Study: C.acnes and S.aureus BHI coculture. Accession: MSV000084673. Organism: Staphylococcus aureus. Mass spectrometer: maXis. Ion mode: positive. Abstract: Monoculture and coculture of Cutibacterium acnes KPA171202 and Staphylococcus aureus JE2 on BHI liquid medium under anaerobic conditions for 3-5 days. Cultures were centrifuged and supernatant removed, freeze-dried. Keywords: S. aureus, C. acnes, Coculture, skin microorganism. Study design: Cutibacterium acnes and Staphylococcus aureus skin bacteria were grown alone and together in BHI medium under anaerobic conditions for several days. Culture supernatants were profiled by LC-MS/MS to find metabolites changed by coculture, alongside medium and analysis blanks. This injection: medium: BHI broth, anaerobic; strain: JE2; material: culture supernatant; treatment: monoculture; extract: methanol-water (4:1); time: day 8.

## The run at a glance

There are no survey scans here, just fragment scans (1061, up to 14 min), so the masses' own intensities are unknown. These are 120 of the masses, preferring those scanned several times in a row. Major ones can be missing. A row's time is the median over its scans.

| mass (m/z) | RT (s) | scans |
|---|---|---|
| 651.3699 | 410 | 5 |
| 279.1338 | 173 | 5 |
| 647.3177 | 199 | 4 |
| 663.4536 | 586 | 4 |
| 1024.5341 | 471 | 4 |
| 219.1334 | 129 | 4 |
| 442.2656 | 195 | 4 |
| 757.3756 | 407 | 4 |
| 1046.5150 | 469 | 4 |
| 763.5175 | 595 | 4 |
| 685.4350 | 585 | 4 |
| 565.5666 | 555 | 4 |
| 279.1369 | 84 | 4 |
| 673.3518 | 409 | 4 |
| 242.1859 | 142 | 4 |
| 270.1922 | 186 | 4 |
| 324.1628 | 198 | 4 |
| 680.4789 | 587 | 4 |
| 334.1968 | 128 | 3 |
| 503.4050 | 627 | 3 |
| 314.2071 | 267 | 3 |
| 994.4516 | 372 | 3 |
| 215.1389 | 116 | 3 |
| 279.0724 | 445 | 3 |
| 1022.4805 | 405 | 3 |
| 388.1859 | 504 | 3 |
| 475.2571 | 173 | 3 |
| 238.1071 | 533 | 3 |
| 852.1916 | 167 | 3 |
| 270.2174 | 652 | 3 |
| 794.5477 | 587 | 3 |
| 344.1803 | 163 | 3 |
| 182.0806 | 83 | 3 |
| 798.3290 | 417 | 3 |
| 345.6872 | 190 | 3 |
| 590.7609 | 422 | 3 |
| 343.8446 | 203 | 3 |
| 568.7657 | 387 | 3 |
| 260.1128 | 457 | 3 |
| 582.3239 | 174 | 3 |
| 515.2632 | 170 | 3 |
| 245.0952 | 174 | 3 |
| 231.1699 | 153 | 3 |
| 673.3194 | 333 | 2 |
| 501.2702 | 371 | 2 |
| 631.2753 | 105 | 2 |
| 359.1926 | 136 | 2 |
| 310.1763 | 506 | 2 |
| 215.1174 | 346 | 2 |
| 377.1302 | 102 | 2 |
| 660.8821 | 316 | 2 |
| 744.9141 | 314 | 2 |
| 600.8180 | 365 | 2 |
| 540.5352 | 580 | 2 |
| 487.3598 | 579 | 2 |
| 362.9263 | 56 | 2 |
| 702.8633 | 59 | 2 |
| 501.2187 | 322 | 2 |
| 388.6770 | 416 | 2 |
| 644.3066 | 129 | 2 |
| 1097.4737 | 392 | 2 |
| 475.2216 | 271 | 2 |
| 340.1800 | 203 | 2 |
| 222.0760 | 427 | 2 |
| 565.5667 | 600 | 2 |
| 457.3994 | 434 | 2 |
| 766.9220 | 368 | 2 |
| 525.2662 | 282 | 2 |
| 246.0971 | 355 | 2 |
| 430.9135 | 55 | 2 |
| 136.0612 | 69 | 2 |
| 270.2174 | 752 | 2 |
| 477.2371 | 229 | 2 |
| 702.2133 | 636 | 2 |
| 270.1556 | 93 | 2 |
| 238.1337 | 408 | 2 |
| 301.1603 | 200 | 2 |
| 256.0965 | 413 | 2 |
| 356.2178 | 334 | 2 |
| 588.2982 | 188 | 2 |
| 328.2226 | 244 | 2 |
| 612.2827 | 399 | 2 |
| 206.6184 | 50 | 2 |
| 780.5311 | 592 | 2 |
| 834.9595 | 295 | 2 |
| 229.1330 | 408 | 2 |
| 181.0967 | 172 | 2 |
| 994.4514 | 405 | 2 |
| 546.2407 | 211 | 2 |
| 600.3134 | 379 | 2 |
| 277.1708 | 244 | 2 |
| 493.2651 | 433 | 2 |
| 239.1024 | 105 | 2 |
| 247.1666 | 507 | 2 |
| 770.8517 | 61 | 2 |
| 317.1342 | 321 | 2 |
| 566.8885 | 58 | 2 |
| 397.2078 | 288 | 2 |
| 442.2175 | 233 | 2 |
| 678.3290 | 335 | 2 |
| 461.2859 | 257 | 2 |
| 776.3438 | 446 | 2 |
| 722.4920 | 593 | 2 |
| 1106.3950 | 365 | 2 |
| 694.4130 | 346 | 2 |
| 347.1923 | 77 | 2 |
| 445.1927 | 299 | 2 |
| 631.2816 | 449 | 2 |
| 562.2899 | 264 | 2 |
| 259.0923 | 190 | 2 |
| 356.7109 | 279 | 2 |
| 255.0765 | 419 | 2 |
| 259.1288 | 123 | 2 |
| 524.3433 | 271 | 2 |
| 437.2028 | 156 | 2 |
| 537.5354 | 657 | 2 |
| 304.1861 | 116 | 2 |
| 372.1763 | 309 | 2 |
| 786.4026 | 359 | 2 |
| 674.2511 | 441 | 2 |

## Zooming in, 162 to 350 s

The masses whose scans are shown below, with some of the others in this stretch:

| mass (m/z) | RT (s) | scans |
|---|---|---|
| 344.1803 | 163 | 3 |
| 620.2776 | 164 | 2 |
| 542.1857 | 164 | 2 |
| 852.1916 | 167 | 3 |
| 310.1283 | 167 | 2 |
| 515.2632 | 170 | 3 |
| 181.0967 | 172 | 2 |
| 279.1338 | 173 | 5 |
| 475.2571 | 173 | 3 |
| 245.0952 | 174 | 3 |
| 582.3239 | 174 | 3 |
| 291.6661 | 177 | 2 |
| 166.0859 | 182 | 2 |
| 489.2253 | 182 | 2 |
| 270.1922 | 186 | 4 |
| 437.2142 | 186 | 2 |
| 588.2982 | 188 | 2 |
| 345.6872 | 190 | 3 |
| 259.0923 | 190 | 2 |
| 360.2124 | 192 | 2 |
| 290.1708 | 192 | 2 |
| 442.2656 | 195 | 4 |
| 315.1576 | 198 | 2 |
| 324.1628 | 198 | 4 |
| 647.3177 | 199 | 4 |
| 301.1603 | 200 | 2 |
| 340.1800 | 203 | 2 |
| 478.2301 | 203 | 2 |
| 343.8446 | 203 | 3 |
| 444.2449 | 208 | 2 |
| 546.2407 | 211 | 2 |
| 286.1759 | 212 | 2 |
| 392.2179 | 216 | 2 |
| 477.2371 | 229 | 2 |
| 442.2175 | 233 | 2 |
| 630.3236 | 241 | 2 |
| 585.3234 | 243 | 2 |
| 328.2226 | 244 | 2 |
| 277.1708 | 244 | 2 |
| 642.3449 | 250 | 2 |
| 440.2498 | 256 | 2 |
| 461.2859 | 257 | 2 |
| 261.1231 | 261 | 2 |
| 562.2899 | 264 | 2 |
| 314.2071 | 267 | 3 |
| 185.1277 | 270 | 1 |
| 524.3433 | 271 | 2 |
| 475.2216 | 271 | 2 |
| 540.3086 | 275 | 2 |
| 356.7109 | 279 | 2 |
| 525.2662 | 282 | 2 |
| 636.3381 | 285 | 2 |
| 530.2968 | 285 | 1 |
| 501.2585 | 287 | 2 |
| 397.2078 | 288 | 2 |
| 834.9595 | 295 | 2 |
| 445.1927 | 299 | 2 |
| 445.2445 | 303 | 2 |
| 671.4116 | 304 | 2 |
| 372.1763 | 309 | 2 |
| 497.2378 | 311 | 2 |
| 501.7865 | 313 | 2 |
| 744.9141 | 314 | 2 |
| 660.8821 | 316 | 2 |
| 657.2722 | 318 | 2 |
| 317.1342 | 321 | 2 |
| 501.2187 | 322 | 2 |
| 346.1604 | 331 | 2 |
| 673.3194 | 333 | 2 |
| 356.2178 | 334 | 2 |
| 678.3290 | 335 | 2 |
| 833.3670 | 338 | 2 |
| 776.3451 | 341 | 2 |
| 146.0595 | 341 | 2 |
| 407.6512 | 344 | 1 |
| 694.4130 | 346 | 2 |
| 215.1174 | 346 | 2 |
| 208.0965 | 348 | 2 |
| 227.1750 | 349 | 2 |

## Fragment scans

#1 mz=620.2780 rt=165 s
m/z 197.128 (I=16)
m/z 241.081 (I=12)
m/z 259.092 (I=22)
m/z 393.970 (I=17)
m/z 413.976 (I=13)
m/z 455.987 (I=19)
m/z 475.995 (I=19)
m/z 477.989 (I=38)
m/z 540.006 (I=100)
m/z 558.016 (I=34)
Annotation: Ion C25H42N5O13+, likely [M+H]+ of C25H41N5O13; structure open. Some main peaks are unassigned, so the spectrum may be mixed.

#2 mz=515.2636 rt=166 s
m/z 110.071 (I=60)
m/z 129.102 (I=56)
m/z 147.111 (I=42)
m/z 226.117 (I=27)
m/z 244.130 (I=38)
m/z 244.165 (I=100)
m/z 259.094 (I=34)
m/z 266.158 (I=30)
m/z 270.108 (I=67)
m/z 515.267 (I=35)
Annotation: Low-mass fragments fit 129.102 C6H13N2O+, 110.071 C5H8N3+. Often a marker: 110.071 (histidine immonium); isomers are possible.

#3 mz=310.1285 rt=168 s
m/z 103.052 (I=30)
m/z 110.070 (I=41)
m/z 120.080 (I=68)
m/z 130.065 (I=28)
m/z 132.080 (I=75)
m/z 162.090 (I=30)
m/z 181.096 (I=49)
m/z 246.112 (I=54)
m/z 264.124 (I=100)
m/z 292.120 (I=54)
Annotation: Tentative composition C15H20NO6+.

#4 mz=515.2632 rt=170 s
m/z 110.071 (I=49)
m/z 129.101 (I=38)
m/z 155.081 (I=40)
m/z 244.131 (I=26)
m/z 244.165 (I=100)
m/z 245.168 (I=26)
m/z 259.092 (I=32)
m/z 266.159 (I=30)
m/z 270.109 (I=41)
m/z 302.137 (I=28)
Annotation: Low-mass fragments fit 110.071 C5H8N3+. Often a marker: 110.071 (histidine immonium); isomers are possible.

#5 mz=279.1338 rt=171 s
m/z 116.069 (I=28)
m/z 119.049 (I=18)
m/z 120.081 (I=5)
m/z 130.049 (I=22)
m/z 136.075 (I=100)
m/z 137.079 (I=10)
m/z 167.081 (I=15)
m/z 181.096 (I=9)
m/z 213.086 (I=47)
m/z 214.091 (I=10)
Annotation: [M+H]+ of C14H18N2O4; a weak lead is tyrosyl-proline, NC(Cc1ccc(O)cc1)C(=O)N1CCCC1C(=O)O or something close to it. Estimated probability 0.56. Likely class: Carboxylic acids and derivatives.
Ranked candidates for C14H18N2O4 [M+H]+: tyrosyl-proline, NC(Cc1ccc(O)cc1)C(=O)N1CCCC1C(=O)O, p=0.38; not listed, p=0.62
Peak formulas, by exact mass: 213.086 C9H13N2O4+; 181.096 C9H13N2O2+; 167.081 C8H11N2O2+; 136.075 C8H10NO+; 130.049 C5H8NO3+; 119.049 C8H7O+

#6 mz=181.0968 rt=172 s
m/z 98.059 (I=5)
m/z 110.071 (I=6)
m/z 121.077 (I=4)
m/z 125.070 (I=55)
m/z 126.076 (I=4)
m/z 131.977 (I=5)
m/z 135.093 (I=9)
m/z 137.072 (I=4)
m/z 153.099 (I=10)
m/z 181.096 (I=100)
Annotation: The ion is C9H13N2O2+. This scan alone may not settle the call. Estimated probability 0.92.
Peak formulas, by exact mass: 181.096 precursor; 125.070 C6H9N2O+; 98.059 C5H8NO+

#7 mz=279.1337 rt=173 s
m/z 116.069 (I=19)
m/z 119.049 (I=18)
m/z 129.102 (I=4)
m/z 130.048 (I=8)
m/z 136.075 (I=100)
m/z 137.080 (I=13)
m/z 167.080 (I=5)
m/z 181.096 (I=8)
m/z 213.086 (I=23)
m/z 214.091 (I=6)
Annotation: [M+H]+ of C14H18N2O4; a weak lead is tyrosyl-proline, NC(Cc1ccc(O)cc1)C(=O)N1CCCC1C(=O)O or something close to it. Estimated probability 0.56. Likely class: Carboxylic acids and derivatives.
Ranked candidates for C14H18N2O4 [M+H]+: tyrosyl-proline, NC(Cc1ccc(O)cc1)C(=O)N1CCCC1C(=O)O, p=0.38; not listed, p=0.62
Peak formulas, by exact mass: 213.086 C9H13N2O4+; 181.096 C9H13N2O2+; 167.080 C8H11N2O2+; 136.075 C8H10NO+; 129.102 C6H13N2O+; 119.049 C8H7O+; 116.069 C5H10NO2+

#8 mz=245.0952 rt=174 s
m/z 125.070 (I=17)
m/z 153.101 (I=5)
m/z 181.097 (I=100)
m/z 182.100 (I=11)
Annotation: [M+H]+ of C10H16N2O3S; a weak lead is Cyclo(L-Pro-OMet), C[S+]([O-])CCC1NC(=O)C2CCCN2C1=O or something close to it. Estimated probability 0.63. Likely class: Carboxylic acids and derivatives.
Peak formulas, by exact mass: 181.097 C9H13N2O2+; 153.101 C8H13N2O+; 125.070 C6H9N2O+

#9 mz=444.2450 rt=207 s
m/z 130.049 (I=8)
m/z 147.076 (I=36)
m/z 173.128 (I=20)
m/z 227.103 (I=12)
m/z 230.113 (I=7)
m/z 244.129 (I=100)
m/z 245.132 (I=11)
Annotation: Ion C19H34N5O7+, likely [M+H]+ of C19H33N5O7; structure open. Estimated probability 1.00.
Ranked candidates for C19H33N5O7 [M+H]+: CCC(C)C(NC(=O)C(N)CO)C(=O)N1CCCC1C(=O)NC(CCC(N)=O)C(=O)O (in silico), p=0.13; CC(C)CC(NC(=O)C(N)CO)C(=O)N1CCCC1C(=O)NC(CCC(N)=O)C(=O)O (in silico), p=0.06; not listed, p=0.81
Peak formulas, by exact mass: 244.129 C10H18N3O4+; 230.113 C9H16N3O4+; 173.128 C8H17N2O2+; 147.076 C5H11N2O3+; 130.049 C5H8NO3+

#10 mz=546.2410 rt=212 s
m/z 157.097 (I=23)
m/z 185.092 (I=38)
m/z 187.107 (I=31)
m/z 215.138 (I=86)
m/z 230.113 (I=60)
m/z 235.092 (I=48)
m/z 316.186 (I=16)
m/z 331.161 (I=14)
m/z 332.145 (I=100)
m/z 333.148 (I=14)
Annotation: Ion C22H36N5O11+, likely [M+H]+ of C22H35N5O11; structure open. Estimated probability 0.97. Likely class: Polypeptides.
Ranked candidates for C22H35N5O11 [M+H]+: CC(C)C(NC(=O)C(N)CC(=O)O)C(=O)N1CCCC1C(=O)NC(CO)C(=O)NC(CCC(=O)O)C(=O)O (in silico), p=0.10; CC(C)C(N)C(=O)NC(CC(=O)O)C(=O)N1CCCC1C(=O)NC(CO)C(=O)NC(CCC(=O)O)C(=O)O (in silico), p=0.03; not listed, p=0.87
Peak formulas, by exact mass: 331.161 C13H23N4O6+; 316.186 C14H26N3O5+; 235.092 C8H15N2O6+; 230.113 C9H16N3O4+; 215.138 C10H19N2O3+; 187.107 C8H15N2O3+; 185.092 C8H13N2O3+; 157.097 C7H13N2O2+

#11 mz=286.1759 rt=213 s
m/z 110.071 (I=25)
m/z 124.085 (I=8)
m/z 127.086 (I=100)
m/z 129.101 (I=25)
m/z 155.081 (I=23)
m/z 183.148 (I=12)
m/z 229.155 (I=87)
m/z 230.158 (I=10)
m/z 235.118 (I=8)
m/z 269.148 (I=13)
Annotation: Ion C13H24N3O4+, likely [M+H]+ of C13H23N3O4; structure open. Estimated probability 0.98.
Ranked candidates for C13H23N3O4 [M+H]+: Gly-Pro-Ile, CCC(C)C(NC(=O)C1CCCN1C(=O)CN)C(=O)O, p=0.14; Gly-Pro-Leu, CC(C)CC(NC(=O)C1CCCN1C(=O)CN)C(=O)O, p=0.08; not listed, p=0.78
Peak formulas, by exact mass: 269.148 C13H21N2O4+; 229.155 C11H21N2O3+; 183.148 C10H19N2O+; 155.081 C7H11N2O2+; 129.101 C6H13N2O+; 127.086 C6H11N2O+; 124.085 C6H10N3+; 110.071 C5H8N3+

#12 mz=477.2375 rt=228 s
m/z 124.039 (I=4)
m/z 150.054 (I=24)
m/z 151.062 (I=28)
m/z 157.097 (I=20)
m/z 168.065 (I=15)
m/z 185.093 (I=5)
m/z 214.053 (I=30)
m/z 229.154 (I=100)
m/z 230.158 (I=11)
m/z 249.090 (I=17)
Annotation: Ion C20H37N4O7S+, likely [M+H]+ of C20H36N4O7S; structure open. Estimated probability 0.92. Likely class: Polypeptides.
Ranked candidates for C20H36N4O7S [M+H]+: CCC(C)C(NC(=O)C1CCCN1C(=O)C(CCS(C)=O)NC(=O)C(N)C(C)O)C(=O)O (in silico), p=0.08; CC(C)CC(NC(=O)C1CCCN1C(=O)C(CCS(C)=O)NC(=O)C(N)C(C)O)C(=O)O (in silico), p=0.03; not listed, p=0.89
Peak formulas, by exact mass: 229.154 C11H21N2O3+; 214.053 C9H12NO3S+; 168.065 C8H10NO3+; 157.097 C7H13N2O2+; 151.062 C8H9NO2+•; 150.054 C8H8NO2+

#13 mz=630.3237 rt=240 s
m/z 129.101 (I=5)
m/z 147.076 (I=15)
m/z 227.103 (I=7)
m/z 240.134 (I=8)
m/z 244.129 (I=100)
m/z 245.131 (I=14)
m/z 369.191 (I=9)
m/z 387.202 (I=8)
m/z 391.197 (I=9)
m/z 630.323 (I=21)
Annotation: Ion C30H44N7O8+, likely [M+H]+ of C30H43N7O8; structure open. Estimated probability 0.94. Likely class: Polypeptides.
Ranked candidates for C30H43N7O8 [M+H]+: NCCCCC(NC(=O)C1CCC(=O)N1)C(=O)NC(Cc1ccccc1)C(=O)N1CCCC1C(=O)NC(CCC(N)=O)C(=O)O (in silico), p=0.23; not listed, p=0.77
Peak formulas, by exact mass: 630.323 precursor; 391.197 C19H27N4O5+; 387.202 C20H27N4O4+; 369.191 C20H25N4O3+; 227.103 C11H11N6+; 147.076 C5H11N2O3+; 129.101 C6H13N2O+

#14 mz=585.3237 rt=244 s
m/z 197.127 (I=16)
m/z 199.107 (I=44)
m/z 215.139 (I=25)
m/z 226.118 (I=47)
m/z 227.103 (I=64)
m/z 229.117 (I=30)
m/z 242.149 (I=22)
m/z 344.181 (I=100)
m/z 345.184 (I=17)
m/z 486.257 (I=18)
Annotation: Ion C26H45N6O9+, likely [M+H]+ of C26H44N6O9; structure open. Estimated probability 0.98.
Peak formulas, by exact mass: 344.181 C15H26N3O6+; 242.149 C11H20N3O3+; 229.117 C10H17N2O4+; 226.118 C10H16N3O3+; 215.139 C10H19N2O3+; 199.107 C9H15N2O3+; 197.127 C10H17N2O2+

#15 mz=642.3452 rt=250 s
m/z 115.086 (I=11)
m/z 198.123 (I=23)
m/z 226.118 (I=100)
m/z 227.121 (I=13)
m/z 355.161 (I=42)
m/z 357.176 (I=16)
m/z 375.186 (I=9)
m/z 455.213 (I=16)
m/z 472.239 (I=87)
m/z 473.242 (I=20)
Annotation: Ion C28H48N7O10+, likely [M+H]+ of C28H47N7O10; structure open. Estimated probability 0.97. Likely class: Polypeptides.
Ranked candidates for C28H47N7O10 [M+H]+: CCC(C)C(NC(=O)CN)C(=O)N1CCCC1C(=O)NC(CCC(N)=O)C(=O)NC(CCC(=O)O)C(=O)NC(C(=O)O)C(C)C (in silico), p=0.10; not listed, p=0.90
Peak formulas, by exact mass: 472.239 C20H34N5O8+; 375.186 C15H27N4O7+; 357.176 C15H25N4O6+; 355.161 C15H23N4O6+; 226.118 C10H16N3O3+; 198.123 C9H16N3O2+; 115.086 C5H11N2O+

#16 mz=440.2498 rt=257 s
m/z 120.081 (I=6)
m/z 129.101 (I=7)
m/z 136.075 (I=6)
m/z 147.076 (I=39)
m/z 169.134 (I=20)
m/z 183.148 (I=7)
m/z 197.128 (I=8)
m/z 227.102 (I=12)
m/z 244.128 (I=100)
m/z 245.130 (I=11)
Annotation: Ion C20H34N5O6+, likely [M+H]+ of C20H33N5O6; structure open. Estimated probability 0.95.
Ranked candidates for C20H33N5O6 [M+H]+: CC(C)C(NC(=O)C1CCCN1)C(=O)N1CCCC1C(=O)NC(CCC(N)=O)C(=O)O (in silico), p=0.16; not listed, p=0.84
Peak formulas, by exact mass: 244.128 C10H18N3O4+; 227.102 C10H15N2O4+; 197.128 C10H17N2O2+; 183.148 C10H19N2O+; 147.076 C5H11N2O3+; 136.075 C8H10NO+; 129.101 C6H13N2O+

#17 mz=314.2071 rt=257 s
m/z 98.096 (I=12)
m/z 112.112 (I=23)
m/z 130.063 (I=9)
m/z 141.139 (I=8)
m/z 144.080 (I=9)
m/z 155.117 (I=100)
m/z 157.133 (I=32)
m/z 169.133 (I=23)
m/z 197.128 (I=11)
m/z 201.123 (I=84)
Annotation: Ion C15H28N3O4+, likely [M+H]+ of C15H27N3O4; structure open. Estimated probability 0.75.
Peak formulas, by exact mass: 201.123 C9H17N2O3+; 197.128 C10H17N2O2+; 169.133 C9H17N2O+; 157.133 C8H17N2O+; 155.117 C8H15N2O+; 144.080 C10H10N+; 141.139 C8H17N2+; 112.112 C7H14N+; 98.096 C6H12N+

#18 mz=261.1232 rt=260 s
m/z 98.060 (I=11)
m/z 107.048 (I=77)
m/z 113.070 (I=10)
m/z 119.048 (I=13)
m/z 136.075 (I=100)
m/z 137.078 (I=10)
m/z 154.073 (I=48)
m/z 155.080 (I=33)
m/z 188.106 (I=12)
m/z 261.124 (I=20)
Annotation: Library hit: cyclo(tyrosyl-prolyl); C14H16N2O3; [M+H]+; O=C1C(Cc2ccc(O)cc2)N=C(O)C2CCCN12. Regioisomers cannot be ruled out by MS2. (Organic acids and derivatives > Carboxylic acids and derivatives).
Peak formulas, by exact mass: 261.124 precursor; 188.106 C12H14NO+; 155.080 C7H11N2O2+ (*C1N=C(O)C2CCCN2C1=O); 154.073 C7H10N2O2+•; 136.075 C8H10NO+ tyrosine immonium; 119.048 C8H7O+; 113.070 C5H9N2O+; 107.048 C7H7O+ hydroxybenzyl; 98.060 C5H8NO+

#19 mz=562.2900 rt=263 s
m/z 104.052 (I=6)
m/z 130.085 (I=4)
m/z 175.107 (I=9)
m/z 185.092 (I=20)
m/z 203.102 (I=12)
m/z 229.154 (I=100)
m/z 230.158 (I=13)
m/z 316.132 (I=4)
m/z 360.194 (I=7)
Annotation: Ion C24H44N5O8S+, likely [M+H]+ of C24H43N5O8S; structure open. Estimated probability 0.91.
Peak formulas, by exact mass: 360.194 C16H30N3O4S+; 229.154 C11H21N2O3+; 203.102 C8H15N2O4+; 185.092 C8H13N2O3+; 175.107 C7H15N2O3+; 104.052 C4H10NS+

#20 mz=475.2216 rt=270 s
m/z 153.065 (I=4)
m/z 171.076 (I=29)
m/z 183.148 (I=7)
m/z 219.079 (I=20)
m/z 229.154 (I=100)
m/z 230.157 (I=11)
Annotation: The ion is C20H35N4O7S+. Estimated probability 1.00.
Peak formulas, by exact mass: 229.154 C11H21N2O3+; 183.148 C10H19N2O+; 171.076 C7H11N2O3+; 153.065 C7H9N2O2+

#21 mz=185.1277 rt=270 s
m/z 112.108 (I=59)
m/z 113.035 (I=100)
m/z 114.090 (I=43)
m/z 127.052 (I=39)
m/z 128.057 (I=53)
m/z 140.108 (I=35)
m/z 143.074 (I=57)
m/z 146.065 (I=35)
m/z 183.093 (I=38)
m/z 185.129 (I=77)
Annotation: Tentative composition C9H17N2O2+. The call may need more than this one scan. Some main peaks are unassigned, so the spectrum may be mixed.

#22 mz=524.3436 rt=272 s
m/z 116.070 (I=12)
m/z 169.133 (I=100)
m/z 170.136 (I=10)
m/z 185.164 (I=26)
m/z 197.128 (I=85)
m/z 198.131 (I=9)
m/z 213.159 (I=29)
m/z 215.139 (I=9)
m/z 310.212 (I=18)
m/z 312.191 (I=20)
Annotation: Ion C26H46N5O6+, likely [M+H]+ of C26H45N5O6; structure open. Estimated probability 1.00. Likely class: Polypeptides.
Ranked candidates for C26H45N5O6 [M+H]+: CC(C)CC(NC(=O)C(N)C(C)C)C(=O)N1CCCC1C(=O)NC(C(=O)N1CCCC1C(=O)O)C(C)C, p=0.45; CCC(C)C(NC(=O)C(N)C(C)C)C(=O)N1CCCC1C(=O)NC(C(=O)N1CCCC1C(=O)O)C(C)C (in silico), p=0.05; not listed, p=0.50
Peak formulas, by exact mass: 312.191 C15H26N3O4+; 310.212 C16H28N3O3+; 215.139 C10H19N2O3+; 213.159 C11H21N2O2+; 197.128 C10H17N2O2+; 185.164 C10H21N2O+; 169.133 C9H17N2O+; 116.070 C5H10NO2+

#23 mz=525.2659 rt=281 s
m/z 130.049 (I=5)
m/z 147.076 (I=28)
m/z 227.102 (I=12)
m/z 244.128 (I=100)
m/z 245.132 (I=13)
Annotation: The ion is C23H37N6O8+. Estimated probability 0.94. Likely class: Polypeptides.
Peak formulas, by exact mass: 244.128 C10H18N3O4+; 227.102 C10H15N2O4+; 147.076 C5H11N2O3+; 130.049 C5H8NO3+

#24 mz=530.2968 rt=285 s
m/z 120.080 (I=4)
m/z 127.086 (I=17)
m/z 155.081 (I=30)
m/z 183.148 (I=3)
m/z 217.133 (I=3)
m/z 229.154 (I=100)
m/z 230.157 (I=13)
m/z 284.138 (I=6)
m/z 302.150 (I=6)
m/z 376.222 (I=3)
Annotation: Ion C27H40N5O6+, likely [M+H]+ of C27H39N5O6; structure open. Estimated probability 0.98. Likely class: Polypeptides.
Ranked candidates for C27H39N5O6 [M+H]+: CCC(C)C(NC(=O)C1CCCN1C(=O)C(Cc1ccccc1)NC(=O)C1CCCN1C(=O)CN)C(=O)O, p=0.49; CC(C)CC(NC(=O)C1CCCN1C(=O)C(Cc1ccccc1)NC(=O)C1CCCN1C(=O)CN)C(=O)O, p=0.21; not listed, p=0.30
Peak formulas, by exact mass: 284.138 C16H18N3O2+; 229.154 C11H21N2O3+; 155.081 C7H11N2O2+; 127.086 C6H11N2O+

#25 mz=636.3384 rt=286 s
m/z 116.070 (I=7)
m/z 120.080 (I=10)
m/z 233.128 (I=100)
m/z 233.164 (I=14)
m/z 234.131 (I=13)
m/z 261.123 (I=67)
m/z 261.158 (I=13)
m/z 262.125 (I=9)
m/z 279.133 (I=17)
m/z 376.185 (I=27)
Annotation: Ion C34H46N5O7+, likely [M+H]+ of C34H45N5O7; structure open. Estimated probability 1.00.
Ranked candidates for C34H45N5O7 [M+H]+: CCC(C)C(NC(=O)C(N)Cc1ccccc1)C(=O)N1CCCC1C(=O)NC(Cc1ccc(O)cc1)C(=O)N1CCCC1C(=O)O (in silico), p=0.07; CC(C)CC(NC(=O)C(N)Cc1ccccc1)C(=O)N1CCCC1C(=O)NC(Cc1ccc(O)cc1)C(=O)N1CCCC1C(=O)O (in silico), p=0.05; not listed, p=0.88
Peak formulas, by exact mass: 376.185 C19H26N3O5+; 279.133 C14H19N2O4+; 261.158 C15H21N2O2+; 261.123 C14H17N2O3+; 233.164 C14H21N2O+; 233.128 C13H17N2O2+; 120.080 C8H10N+; 116.070 C5H10NO2+

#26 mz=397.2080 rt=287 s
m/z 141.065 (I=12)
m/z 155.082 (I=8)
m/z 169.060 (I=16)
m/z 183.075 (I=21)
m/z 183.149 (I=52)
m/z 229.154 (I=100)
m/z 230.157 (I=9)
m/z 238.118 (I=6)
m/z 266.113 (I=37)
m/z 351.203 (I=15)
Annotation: Ion C18H29N4O6+, likely [M+H]+ of C18H28N4O6; structure open. Estimated probability 0.94. Likely class: Polypeptides.
Ranked candidates for C18H28N4O6 [M+H]+: CCC(C)C(NC(=O)C1CCCN1C(=O)CNC(=O)C1CCC(=O)N1)C(=O)O (in silico), p=0.18; CC(C)CC(NC(=O)C1CCCN1C(=O)CNC(=O)C1CCC(=O)N1)C(=O)O (in silico), p=0.05; not listed, p=0.77
Peak formulas, by exact mass: 351.203 C17H27N4O4+; 266.113 C12H16N3O4+; 238.118 C11H16N3O3+; 229.154 C11H21N2O3+; 183.149 C10H19N2O+; 183.075 C8H11N2O3+; 169.060 C7H9N2O3+; 155.082 C7H11N2O2+; 141.065 C6H9N2O2+

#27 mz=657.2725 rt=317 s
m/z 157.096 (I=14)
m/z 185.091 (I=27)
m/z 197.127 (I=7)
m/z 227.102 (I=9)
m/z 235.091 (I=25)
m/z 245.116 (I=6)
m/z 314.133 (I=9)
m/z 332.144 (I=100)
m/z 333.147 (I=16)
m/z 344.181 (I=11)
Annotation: Ion C27H41N6O13+, likely [M+H]+ of C27H40N6O13; structure open. Estimated probability 0.93. Likely class: Peptidomimetics.
Ranked candidates for C27H40N6O13 [M+H]+: CC(C)C(NC(=O)C(CC(=O)O)NC(=O)C1CCC(=O)N1)C(=O)N1CCCC1C(=O)NC(CO)C(=O)NC(CCC(=O)O)C(=O)O (in silico), p=0.22; not listed, p=0.78
Peak formulas, by exact mass: 332.144 C13H22N3O7+; 314.133 C13H20N3O6+; 245.116 C15H17O3+; 235.091 C8H15N2O6+; 227.102 C10H15N2O4+; 197.127 C10H17N2O2+; 185.091 C8H13N2O3+; 157.096 C7H13N2O2+

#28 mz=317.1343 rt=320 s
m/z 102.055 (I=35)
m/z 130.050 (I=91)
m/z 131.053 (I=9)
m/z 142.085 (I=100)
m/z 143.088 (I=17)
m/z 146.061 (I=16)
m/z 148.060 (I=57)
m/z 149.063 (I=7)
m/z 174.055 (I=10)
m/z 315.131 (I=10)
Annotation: Ion C13H21N2O7+, likely [M+H]+ of C13H20N2O7; structure open. Estimated probability 0.96. Likely class: Carboxylic acids and derivatives.
Peak formulas, by exact mass: 148.060 C5H10NO4+; 142.085 C7H12NO2+; 130.050 C5H8NO3+; 102.055 C4H8NO2+

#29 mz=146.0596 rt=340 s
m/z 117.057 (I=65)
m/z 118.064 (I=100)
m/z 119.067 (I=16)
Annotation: The ion is C9H8NO+. Estimated probability 1.00.
Peak formulas, by exact mass: 118.064 C8H8N+; 117.057 C8H7N+•

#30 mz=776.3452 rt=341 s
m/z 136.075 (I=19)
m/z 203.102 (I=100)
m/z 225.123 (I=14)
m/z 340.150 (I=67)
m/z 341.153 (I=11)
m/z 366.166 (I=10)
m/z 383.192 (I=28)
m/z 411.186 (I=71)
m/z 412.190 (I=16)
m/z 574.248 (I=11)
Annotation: Ion C35H50N7O13+, likely [M+H]+ of C35H49N7O13; structure open. Estimated probability 0.96. Likely class: Polypeptides.
Ranked candidates for C35H49N7O13 [M+H]+: CC(C)CC(NC(=O)C1CCC(=O)N1)C(=O)NC(CC(=O)O)C(=O)NC(C)C(=O)NC(Cc1ccc(O)cc1)C(=O)N1CCCC1C(=O)NC(CO)C(=O)O (in silico), p=0.10; not listed, p=0.90
Peak formulas, by exact mass: 411.186 C18H27N4O7+; 225.123 C11H17N2O3+; 203.102 C8H15N2O4+; 136.075 C8H10NO+

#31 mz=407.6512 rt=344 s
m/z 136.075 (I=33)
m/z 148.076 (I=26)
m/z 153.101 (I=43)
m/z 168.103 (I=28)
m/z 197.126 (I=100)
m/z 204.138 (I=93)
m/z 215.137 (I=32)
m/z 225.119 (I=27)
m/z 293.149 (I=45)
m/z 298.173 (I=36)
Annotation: Low-mass fragments fit 136.075 C8H10NO+. Often a marker: 136.075 (tyrosine immonium); isomers are possible.

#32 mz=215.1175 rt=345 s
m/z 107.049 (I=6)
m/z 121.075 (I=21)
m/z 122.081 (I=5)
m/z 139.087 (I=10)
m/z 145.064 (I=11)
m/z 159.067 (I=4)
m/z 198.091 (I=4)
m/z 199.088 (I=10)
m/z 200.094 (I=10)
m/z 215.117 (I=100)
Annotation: Ion C13H15N2O+, likely [M+H]+ of C13H14N2O; structure open. Estimated probability 0.97.
Peak formulas, by exact mass: 215.117 precursor; 200.094 C12H12N2O+•; 198.091 C13H12NO+; 159.067 C10H9NO+•; 145.064 C10H9O+; 139.087 C7H11N2O+; 121.075 C7H9N2+; 107.049 C7H7O+

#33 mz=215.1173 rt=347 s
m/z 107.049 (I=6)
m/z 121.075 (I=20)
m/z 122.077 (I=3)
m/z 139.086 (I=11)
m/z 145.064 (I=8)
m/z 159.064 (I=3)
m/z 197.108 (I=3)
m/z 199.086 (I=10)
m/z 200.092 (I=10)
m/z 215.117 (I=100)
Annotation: Ion C13H15N2O+, likely [M+H]+ of C13H14N2O; structure open. Estimated probability 0.97.
Peak formulas, by exact mass: 215.117 precursor; 199.086 C12H11N2O+; 145.064 C10H9O+; 139.086 C7H11N2O+; 121.075 C7H9N2+; 107.049 C7H7O+

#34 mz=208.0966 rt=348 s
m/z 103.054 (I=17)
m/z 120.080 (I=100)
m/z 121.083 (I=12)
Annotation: N-acetylphenylalanine, C11H13NO3, [M+H]+, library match (level 2). SMILES CC(=O)NC(Cc1ccccc1)C(=O)O. Belongs to Organic acids and derivatives / Carboxylic acids and derivatives.
Peak formulas, by exact mass: 120.080 C8H10N+ phenylalanine immonium; 103.054 C8H7+

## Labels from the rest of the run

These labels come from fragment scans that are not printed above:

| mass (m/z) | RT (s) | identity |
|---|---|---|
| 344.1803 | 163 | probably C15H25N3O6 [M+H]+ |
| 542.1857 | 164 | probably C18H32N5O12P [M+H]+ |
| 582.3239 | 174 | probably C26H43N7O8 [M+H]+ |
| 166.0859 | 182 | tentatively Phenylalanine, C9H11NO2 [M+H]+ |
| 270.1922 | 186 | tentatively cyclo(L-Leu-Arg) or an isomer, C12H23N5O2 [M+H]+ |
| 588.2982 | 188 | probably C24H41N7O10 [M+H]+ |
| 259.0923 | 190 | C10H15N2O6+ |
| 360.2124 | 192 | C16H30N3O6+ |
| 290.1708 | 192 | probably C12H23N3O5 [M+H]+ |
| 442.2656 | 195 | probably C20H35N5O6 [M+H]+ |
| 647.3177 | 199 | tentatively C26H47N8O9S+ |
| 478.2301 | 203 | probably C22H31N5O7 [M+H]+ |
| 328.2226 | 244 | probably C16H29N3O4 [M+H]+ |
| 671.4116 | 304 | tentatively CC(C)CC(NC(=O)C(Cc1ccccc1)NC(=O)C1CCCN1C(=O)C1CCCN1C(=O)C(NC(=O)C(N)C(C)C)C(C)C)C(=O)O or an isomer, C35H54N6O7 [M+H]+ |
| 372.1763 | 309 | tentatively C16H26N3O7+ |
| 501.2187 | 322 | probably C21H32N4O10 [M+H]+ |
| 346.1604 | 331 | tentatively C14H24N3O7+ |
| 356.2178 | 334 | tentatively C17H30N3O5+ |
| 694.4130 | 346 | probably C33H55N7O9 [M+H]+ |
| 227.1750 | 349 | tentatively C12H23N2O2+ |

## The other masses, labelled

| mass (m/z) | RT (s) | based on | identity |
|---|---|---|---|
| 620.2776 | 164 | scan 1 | probably C25H41N5O13 [M+H]+ (the spectrum may be mixed) |
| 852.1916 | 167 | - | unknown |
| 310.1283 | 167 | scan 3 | tentatively C15H20NO6+ |
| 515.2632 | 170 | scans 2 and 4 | unknown |
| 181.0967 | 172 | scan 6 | probably C9H13N2O2+ |
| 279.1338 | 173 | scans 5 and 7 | tentatively tyrosyl-proline or an isomer, C14H18N2O4 [M+H]+ |
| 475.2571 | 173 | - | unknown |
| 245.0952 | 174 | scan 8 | tentatively Cyclo(L-Pro-OMet) or an isomer, C10H16N2O3S [M+H]+ |
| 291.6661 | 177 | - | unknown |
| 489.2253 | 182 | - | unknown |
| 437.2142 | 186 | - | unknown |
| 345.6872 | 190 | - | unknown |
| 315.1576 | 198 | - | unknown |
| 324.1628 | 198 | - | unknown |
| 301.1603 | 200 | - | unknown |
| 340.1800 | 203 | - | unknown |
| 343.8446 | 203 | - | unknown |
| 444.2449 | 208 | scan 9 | probably C19H33N5O7 [M+H]+ |
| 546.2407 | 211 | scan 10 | probably C22H35N5O11 [M+H]+ |
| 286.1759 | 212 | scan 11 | probably C13H23N3O4 [M+H]+ |
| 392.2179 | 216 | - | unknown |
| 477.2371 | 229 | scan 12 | probably C20H36N4O7S [M+H]+ |
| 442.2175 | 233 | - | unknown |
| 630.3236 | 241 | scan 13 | probably C30H43N7O8 [M+H]+ |
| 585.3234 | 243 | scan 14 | probably C26H44N6O9 [M+H]+ |
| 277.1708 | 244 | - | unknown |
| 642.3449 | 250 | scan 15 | probably C28H47N7O10 [M+H]+ |
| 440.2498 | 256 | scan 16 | probably C20H33N5O6 [M+H]+ |
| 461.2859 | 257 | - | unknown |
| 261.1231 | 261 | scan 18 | putatively cyclo(tyrosyl-prolyl), C14H16N2O3 [M+H]+ |
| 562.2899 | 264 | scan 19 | probably C24H43N5O8S [M+H]+ |
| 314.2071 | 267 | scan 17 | probably C15H27N3O4 [M+H]+ |
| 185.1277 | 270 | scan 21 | tentatively C9H17N2O2+ (the spectrum may be mixed) |
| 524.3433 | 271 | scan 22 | probably C26H45N5O6 [M+H]+ |
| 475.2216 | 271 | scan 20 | C20H35N4O7S+ |
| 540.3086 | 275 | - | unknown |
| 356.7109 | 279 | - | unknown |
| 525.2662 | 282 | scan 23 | C23H37N6O8+ |
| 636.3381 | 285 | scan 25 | probably C34H45N5O7 [M+H]+ |
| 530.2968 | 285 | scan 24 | probably C27H39N5O6 [M+H]+ |
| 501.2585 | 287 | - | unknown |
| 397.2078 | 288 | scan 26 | probably C18H28N4O6 [M+H]+ |
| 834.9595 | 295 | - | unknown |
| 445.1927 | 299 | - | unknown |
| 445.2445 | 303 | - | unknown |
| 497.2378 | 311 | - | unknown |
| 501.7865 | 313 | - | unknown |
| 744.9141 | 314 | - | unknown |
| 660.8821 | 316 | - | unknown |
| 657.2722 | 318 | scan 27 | probably C27H40N6O13 [M+H]+ |
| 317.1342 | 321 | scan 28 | probably C13H20N2O7 [M+H]+ |
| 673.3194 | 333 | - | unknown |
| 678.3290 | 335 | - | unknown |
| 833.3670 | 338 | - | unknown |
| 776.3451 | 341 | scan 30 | probably C35H49N7O13 [M+H]+ |
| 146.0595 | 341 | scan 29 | C9H8NO+ |
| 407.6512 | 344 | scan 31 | unknown |
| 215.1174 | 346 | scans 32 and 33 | probably C13H14N2O [M+H]+ |
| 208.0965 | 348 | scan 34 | putatively N-acetylphenylalanine, C11H13NO3 [M+H]+ |